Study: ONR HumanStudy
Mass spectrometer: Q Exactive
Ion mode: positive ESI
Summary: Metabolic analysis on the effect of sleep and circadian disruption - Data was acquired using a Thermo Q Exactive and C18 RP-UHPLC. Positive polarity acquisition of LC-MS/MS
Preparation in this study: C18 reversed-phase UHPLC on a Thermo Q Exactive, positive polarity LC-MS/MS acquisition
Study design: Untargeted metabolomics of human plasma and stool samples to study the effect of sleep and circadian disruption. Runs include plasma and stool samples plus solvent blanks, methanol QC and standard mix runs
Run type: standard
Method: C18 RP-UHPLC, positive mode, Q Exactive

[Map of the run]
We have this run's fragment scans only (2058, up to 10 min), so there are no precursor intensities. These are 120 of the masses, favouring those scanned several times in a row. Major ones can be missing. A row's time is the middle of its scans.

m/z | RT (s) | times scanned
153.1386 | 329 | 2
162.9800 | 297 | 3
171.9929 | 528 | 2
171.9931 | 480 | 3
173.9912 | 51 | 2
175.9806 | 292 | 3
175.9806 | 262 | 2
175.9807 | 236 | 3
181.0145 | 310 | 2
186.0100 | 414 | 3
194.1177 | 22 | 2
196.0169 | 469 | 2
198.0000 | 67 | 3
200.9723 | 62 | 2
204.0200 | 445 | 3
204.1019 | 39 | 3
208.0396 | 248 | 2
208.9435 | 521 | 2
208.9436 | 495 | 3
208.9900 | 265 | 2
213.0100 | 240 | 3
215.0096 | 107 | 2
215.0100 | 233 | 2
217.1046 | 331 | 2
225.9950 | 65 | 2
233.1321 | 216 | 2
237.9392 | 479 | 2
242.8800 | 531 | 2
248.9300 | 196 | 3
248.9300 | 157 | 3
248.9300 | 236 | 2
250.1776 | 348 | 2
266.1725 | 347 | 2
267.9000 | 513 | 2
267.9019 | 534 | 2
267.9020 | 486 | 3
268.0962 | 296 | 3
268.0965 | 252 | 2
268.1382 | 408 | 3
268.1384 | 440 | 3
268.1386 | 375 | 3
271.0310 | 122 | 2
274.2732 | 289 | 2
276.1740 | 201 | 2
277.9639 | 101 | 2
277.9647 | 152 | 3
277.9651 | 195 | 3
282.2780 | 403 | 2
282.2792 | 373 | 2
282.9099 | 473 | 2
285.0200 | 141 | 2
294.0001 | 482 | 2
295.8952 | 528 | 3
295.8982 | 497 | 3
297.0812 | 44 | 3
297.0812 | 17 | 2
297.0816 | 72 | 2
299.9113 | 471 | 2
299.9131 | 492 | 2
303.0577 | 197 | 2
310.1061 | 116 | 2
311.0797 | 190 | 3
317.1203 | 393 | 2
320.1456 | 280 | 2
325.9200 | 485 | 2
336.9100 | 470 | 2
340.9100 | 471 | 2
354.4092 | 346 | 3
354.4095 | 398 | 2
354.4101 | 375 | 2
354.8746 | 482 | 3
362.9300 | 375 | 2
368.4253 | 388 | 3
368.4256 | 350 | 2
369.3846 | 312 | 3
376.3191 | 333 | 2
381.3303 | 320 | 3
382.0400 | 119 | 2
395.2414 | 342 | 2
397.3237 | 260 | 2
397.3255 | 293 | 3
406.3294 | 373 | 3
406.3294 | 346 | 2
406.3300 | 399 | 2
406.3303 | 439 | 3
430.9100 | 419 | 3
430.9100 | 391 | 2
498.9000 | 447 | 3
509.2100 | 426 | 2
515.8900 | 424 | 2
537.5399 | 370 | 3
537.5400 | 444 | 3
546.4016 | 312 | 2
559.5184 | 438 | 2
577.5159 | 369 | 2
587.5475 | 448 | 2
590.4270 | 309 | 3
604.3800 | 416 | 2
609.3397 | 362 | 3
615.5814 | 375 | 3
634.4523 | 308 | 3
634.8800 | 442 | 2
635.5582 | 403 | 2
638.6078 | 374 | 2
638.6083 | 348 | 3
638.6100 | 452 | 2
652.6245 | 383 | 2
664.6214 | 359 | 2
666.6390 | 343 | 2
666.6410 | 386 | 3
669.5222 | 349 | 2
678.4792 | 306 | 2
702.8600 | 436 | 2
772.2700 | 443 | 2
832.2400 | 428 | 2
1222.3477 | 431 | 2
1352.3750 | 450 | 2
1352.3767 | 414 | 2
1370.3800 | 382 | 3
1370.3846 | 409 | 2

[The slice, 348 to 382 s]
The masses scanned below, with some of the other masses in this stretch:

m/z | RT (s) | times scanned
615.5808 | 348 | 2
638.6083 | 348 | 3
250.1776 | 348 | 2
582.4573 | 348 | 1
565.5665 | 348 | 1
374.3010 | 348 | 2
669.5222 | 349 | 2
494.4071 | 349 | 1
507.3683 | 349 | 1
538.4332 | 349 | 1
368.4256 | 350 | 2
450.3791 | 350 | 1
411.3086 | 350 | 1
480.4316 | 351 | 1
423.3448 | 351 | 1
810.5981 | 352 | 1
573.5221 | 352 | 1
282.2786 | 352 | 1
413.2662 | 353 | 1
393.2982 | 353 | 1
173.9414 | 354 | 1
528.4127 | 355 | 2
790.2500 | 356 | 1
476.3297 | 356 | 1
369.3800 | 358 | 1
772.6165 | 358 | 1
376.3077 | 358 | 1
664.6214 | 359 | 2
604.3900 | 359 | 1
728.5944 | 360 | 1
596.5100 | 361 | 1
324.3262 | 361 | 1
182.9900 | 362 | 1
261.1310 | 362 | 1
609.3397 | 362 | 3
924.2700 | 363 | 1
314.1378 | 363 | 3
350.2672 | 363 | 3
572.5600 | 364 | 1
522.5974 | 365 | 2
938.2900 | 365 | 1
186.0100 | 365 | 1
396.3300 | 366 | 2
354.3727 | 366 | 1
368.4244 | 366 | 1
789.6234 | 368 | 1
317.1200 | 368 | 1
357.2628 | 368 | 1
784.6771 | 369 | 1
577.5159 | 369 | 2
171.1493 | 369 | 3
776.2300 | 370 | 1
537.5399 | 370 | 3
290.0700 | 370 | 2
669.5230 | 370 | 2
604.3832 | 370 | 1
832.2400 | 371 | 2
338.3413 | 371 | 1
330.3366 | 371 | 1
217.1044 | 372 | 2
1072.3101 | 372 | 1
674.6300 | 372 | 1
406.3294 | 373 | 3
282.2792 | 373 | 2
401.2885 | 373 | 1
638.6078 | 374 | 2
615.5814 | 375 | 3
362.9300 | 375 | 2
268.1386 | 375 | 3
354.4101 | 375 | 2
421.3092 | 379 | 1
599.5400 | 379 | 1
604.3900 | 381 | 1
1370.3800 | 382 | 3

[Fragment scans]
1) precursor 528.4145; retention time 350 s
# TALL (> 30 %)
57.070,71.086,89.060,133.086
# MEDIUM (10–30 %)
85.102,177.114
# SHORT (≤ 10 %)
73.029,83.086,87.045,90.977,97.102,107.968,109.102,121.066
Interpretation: Ion formula C26H58NO9+; adduct and structure open. (p = 1.00). Likely class: Organooxygen compounds.
Assigned peaks: 57.070 = C4H9+; 71.086 = C5H11+; 73.029 = C3H5O2+; 83.086 = C6H11+; 85.102 = C6H13+; 87.045 = C4H7O2+; 89.060 = C4H9O2+; 97.102 = C7H13+; 109.102 = C8H13+; 121.066 = C8H9O+; 133.086 = C6H13O3+; 177.114 = C11H15NO+•

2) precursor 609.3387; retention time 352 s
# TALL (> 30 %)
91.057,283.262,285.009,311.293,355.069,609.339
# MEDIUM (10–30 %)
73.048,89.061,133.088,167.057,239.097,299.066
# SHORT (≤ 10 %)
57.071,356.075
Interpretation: Likely siloxane background ion. (p = 0.95)

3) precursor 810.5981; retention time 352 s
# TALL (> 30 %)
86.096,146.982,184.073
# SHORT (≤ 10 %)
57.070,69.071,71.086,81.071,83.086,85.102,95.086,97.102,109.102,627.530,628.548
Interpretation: Ion formula C46H85NO8P+; adduct and structure open. This scan alone may not settle the call. Some main peaks are unassigned, so the spectrum may be mixed.

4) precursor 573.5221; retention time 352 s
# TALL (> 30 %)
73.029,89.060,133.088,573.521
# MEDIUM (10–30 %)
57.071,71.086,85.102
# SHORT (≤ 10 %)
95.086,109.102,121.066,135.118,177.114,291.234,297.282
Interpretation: Unassigned.

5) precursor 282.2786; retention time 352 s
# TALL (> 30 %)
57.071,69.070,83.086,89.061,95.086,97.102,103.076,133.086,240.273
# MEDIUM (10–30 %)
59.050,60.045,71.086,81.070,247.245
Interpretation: Unknown.

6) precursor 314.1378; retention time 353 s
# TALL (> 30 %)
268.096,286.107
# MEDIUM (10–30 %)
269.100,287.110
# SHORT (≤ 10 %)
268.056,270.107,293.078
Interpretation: Coumarin 314, CCOC(=O)c1cc2cc3c4c(c2oc1=O)CCCN4CCC3; C18H19NO4, [M+H]+. No standard was run. (p = 0.93). Likely class: Coumarins and derivatives.
Chance of each structure for C18H19NO4 [M+H]+: 0.93 Coumarin 314, CCOC(=O)c1cc2cc3c4c(c2oc1=O)CCCN4CCC3; 0.07 something else
Assigned peaks: 268.096 = C16H14NO3+ (C2H6O lost); 286.107 = C16H16NO4+ (C2H4 lost)

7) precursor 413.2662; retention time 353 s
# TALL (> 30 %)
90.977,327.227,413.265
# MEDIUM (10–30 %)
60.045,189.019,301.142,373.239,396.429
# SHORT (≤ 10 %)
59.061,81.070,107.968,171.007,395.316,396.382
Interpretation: Tentative composition C24H38NaO4+.

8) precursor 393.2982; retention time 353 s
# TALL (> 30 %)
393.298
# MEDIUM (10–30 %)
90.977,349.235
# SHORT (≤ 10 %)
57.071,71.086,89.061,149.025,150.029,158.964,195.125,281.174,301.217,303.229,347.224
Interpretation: No confident match or formula.

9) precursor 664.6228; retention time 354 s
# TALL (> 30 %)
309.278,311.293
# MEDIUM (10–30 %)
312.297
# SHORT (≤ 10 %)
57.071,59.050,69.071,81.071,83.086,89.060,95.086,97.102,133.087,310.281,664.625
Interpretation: Candidate ion formulas, none certain: C42H82NO4+ 0.79. Under C42H82NO4+: assigned product ions: 311.293 C20H39O2+, 309.278 C20H37O2+, 97.102 C7H13+, 95.086 C7H11+, 83.086 C6H11+, 69.071 C5H9+, 59.050 C3H7O+, 57.071 C4H9+.

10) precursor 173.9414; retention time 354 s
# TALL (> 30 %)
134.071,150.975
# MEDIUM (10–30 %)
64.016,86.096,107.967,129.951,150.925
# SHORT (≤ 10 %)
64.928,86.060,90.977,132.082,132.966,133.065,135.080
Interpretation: Mass differences fit CO2 to 129.951.

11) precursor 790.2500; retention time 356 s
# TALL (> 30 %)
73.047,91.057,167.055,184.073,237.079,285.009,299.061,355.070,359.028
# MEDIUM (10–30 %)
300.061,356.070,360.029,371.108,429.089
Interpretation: Likely siloxane background ion. (p = 0.95)

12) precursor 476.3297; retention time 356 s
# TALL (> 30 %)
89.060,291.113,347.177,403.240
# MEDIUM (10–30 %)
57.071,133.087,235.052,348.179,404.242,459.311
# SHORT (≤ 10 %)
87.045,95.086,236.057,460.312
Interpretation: Tentative composition C28H47NO3P+. (p = 0.81). Likely class: Benzene and substituted derivatives.
Assigned peaks: 57.071 = C4H9+; 95.086 = C7H11+; 235.052 = C12H12O3P+; 291.113 = C16H20O3P+ (C12H27N lost); 347.177 = C20H28O3P+ (C8H19N lost); 403.240 = C24H36O3P+ (C4H11N lost)

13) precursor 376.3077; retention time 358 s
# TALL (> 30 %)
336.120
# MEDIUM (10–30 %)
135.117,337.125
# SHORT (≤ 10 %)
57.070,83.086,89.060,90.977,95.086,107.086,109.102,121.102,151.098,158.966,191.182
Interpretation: Not annotated.

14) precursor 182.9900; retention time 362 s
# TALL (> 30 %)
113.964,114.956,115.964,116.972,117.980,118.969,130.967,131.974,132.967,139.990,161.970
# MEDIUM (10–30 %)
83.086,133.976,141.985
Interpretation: Likely inorganic or metal-containing ion. (p = 0.80)

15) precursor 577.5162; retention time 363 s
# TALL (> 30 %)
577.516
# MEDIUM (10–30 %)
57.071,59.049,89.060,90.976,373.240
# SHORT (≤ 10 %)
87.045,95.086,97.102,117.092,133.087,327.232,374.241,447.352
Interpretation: No annotation.

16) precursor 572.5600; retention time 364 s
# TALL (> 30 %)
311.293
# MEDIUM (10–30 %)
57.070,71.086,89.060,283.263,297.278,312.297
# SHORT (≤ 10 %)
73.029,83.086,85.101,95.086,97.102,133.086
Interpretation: Tentative composition C35H74NO4+. (p = 0.59).
Chance of each structure for C35H70O4 [M+NH4]+: 0.14 2-(2-tridecoxyethoxy)ethyl octadecanoate, CCCCCCCCCCCCCCCCCC(=O)OCCOCCOCCCCCCCCCCCCC; 0.86 something else
Assigned peaks: 57.070 = C4H9+; 71.086 = C5H11+; 73.029 = C3H5O2+; 83.086 = C6H11+; 85.101 = C6H13+; 95.086 = C7H11+; 283.263 = C18H35O2+; 297.278 = C19H37O2+; 311.293 = C20H39O2+

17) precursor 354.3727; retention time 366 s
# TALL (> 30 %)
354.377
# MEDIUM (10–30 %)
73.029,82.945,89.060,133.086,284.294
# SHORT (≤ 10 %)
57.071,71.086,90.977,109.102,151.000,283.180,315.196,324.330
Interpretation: Unassigned.

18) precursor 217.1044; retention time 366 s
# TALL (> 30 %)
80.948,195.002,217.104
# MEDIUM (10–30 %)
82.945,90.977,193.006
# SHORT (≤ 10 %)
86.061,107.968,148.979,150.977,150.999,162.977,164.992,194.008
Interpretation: Likely inorganic or metal-containing ion. This scan alone may not settle the call. (p = 0.78)

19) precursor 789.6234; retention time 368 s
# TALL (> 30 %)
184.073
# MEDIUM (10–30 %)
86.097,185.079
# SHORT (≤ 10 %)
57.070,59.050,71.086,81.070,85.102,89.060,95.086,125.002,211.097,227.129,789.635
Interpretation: No confident match or formula.

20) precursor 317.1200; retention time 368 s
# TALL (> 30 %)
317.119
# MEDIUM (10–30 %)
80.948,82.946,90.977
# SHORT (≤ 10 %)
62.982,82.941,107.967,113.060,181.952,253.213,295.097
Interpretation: Tentative composition C12H22NaO8+. This ion alone may not settle the call.

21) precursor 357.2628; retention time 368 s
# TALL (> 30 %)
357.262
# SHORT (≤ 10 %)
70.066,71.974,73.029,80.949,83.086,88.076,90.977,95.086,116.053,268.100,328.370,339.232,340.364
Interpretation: No annotation.

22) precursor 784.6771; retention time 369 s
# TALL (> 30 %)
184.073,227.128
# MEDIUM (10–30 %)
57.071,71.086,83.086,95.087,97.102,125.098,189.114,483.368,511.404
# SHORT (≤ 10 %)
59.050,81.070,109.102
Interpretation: No annotation.

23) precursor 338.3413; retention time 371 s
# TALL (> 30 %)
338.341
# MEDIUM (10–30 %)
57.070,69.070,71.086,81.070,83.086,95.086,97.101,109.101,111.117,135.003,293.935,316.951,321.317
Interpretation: A weak lead: FA 22:1 amide, C22H43NO, [M+H]+. (p = 0.56).
Assigned peaks: 57.070 = C4H9+; 69.070 = C5H9+; 71.086 = C5H11+; 81.070 = C6H9+; 83.086 = C6H11+; 95.086 = C7H11+; 97.101 = C7H13+; 109.101 = C8H13+; 111.117 = C8H15+; 321.317 = C22H41O+ (NH3 lost); 338.341 = precursor

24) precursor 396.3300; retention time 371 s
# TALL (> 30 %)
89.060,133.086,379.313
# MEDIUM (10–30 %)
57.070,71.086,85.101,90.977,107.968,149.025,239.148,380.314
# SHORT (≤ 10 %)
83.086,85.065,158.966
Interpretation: Ion formula C20H46NO6+; adduct and structure open. (p = 1.00). Likely class: Organooxygen compounds.
Assigned peaks: 57.070 = C4H9+; 71.086 = C5H11+; 83.086 = C6H11+; 85.101 = C6H13+; 89.060 = C4H9O2+; 133.086 = C6H13O3+; 239.148 = C10H23O6+ (C10H23N lost)

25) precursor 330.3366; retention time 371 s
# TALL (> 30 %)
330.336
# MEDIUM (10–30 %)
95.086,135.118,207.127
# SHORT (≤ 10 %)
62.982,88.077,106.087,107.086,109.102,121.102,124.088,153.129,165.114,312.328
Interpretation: Tentative composition C20H44NO2+.

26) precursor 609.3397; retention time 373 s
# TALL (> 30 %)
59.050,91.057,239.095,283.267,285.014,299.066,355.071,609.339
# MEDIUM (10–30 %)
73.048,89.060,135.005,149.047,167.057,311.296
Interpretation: Tentative composition C34H50NaO8+. This ion alone may not settle the call. Some main peaks are unassigned, so the spectrum may be mixed.

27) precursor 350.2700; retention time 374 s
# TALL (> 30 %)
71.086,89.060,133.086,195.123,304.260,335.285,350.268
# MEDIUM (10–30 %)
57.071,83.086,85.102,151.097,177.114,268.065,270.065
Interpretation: Tentative composition C21H36NO3+. This scan alone may not settle the call. (p = 0.53).
Chance of each structure for C21H35NO3 [M+H]+: 0.16 2-amino-3-(4-dodecoxyphenyl)propanoic acid, CCCCCCCCCCCCOc1ccc(CC(N)C(=O)O)cc1; 0.84 something else
Assigned peaks: 57.071 = C4H9+; 71.086 = C5H11+; 83.086 = C6H11+; 85.102 = C6H13+; 350.268 = precursor

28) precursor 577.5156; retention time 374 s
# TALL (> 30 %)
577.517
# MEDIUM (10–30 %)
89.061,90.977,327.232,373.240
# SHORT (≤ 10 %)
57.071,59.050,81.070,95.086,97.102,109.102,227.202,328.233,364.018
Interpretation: Tentative composition C37H69O4+. The call may need more than this one scan.

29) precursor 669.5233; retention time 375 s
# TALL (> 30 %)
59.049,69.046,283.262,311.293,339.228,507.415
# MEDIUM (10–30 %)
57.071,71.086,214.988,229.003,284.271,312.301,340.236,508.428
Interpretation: Unknown.

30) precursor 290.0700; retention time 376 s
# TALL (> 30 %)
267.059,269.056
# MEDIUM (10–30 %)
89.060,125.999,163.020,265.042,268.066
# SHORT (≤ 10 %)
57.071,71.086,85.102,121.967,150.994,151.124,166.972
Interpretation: No confident match or formula.

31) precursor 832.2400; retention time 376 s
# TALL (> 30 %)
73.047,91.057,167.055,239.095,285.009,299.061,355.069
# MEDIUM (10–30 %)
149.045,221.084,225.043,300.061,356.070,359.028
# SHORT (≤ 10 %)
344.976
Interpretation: Likely siloxane background ion. (p = 0.95)

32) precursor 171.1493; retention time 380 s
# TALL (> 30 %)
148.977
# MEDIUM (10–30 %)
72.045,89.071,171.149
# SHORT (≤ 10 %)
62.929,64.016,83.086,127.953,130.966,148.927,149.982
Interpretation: Ion formula C9H19N2O+; adduct and structure open. This scan alone may not settle the call. Some main peaks are unassigned, so the spectrum may be mixed.

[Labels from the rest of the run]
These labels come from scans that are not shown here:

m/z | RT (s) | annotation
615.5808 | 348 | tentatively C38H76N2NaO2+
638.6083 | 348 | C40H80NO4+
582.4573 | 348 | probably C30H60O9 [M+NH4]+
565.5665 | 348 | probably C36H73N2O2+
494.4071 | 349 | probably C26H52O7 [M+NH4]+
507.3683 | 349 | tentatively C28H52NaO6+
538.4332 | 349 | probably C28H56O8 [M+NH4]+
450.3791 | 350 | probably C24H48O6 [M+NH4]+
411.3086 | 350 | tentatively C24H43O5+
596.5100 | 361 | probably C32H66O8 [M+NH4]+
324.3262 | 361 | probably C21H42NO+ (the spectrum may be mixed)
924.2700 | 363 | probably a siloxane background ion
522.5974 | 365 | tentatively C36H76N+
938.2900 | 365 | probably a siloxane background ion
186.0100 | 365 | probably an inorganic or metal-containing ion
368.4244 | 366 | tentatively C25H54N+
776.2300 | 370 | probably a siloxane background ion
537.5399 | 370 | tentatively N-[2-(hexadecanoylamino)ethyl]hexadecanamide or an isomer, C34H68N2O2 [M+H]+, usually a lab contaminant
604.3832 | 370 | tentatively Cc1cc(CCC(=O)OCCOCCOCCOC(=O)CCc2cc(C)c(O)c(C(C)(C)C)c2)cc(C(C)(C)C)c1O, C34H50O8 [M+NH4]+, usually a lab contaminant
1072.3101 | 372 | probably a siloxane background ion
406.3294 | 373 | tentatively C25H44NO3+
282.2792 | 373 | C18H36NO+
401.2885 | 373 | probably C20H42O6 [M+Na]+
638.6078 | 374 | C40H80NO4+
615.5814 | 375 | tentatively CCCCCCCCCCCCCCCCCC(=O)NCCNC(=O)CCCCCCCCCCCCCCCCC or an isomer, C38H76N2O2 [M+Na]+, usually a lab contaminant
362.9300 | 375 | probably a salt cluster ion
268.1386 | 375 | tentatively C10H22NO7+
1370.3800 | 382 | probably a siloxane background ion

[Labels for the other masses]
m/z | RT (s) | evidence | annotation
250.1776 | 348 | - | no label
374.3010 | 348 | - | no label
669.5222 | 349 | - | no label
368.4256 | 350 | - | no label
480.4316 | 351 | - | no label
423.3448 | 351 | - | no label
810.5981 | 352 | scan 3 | probably C46H85NO8P+ (the spectrum may be mixed)
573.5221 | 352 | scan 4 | no label
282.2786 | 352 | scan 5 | no label
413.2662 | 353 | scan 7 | tentatively C24H38NaO4+
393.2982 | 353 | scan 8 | no label
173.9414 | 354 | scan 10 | no label
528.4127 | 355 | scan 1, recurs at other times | C26H58NO9+ (perhaps background, or a peak's tail)
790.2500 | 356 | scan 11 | probably a siloxane background ion
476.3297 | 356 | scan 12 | tentatively C28H47NO3P+
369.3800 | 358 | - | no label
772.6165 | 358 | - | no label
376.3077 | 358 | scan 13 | no label
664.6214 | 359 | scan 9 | no label
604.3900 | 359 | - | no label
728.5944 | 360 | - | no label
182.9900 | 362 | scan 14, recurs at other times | probably an inorganic or metal-containing ion (perhaps background, or a peak's tail)
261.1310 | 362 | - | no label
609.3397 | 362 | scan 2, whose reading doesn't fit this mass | no label
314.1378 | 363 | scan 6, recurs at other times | Coumarin 314, C18H19NO4 [M+H]+, usually a lab contaminant (perhaps background, or a peak's tail)
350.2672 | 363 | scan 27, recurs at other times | tentatively C21H36NO3+ (perhaps background, or a peak's tail)
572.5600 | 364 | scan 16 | tentatively C35H74NO4+
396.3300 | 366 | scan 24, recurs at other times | C20H46NO6+ (perhaps background, or a peak's tail)
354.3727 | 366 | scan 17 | no label
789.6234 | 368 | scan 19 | no label
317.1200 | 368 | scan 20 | tentatively C12H22NaO8+
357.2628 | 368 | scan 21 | no label
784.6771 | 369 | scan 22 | no label
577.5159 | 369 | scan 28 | tentatively C37H69O4+
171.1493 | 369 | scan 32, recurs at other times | probably C9H19N2O+ (the spectrum may be mixed) (perhaps background, or a peak's tail)
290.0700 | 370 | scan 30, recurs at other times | no label (perhaps background, or a peak's tail)
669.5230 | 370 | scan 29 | no label
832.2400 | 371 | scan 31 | probably a siloxane background ion
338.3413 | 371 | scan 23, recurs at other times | tentatively FA 22:1 amide, C22H43NO [M+H]+, usually a lab contaminant (perhaps background, or a peak's tail)
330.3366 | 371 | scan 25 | tentatively C20H44NO2+
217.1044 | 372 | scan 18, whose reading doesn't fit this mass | no label
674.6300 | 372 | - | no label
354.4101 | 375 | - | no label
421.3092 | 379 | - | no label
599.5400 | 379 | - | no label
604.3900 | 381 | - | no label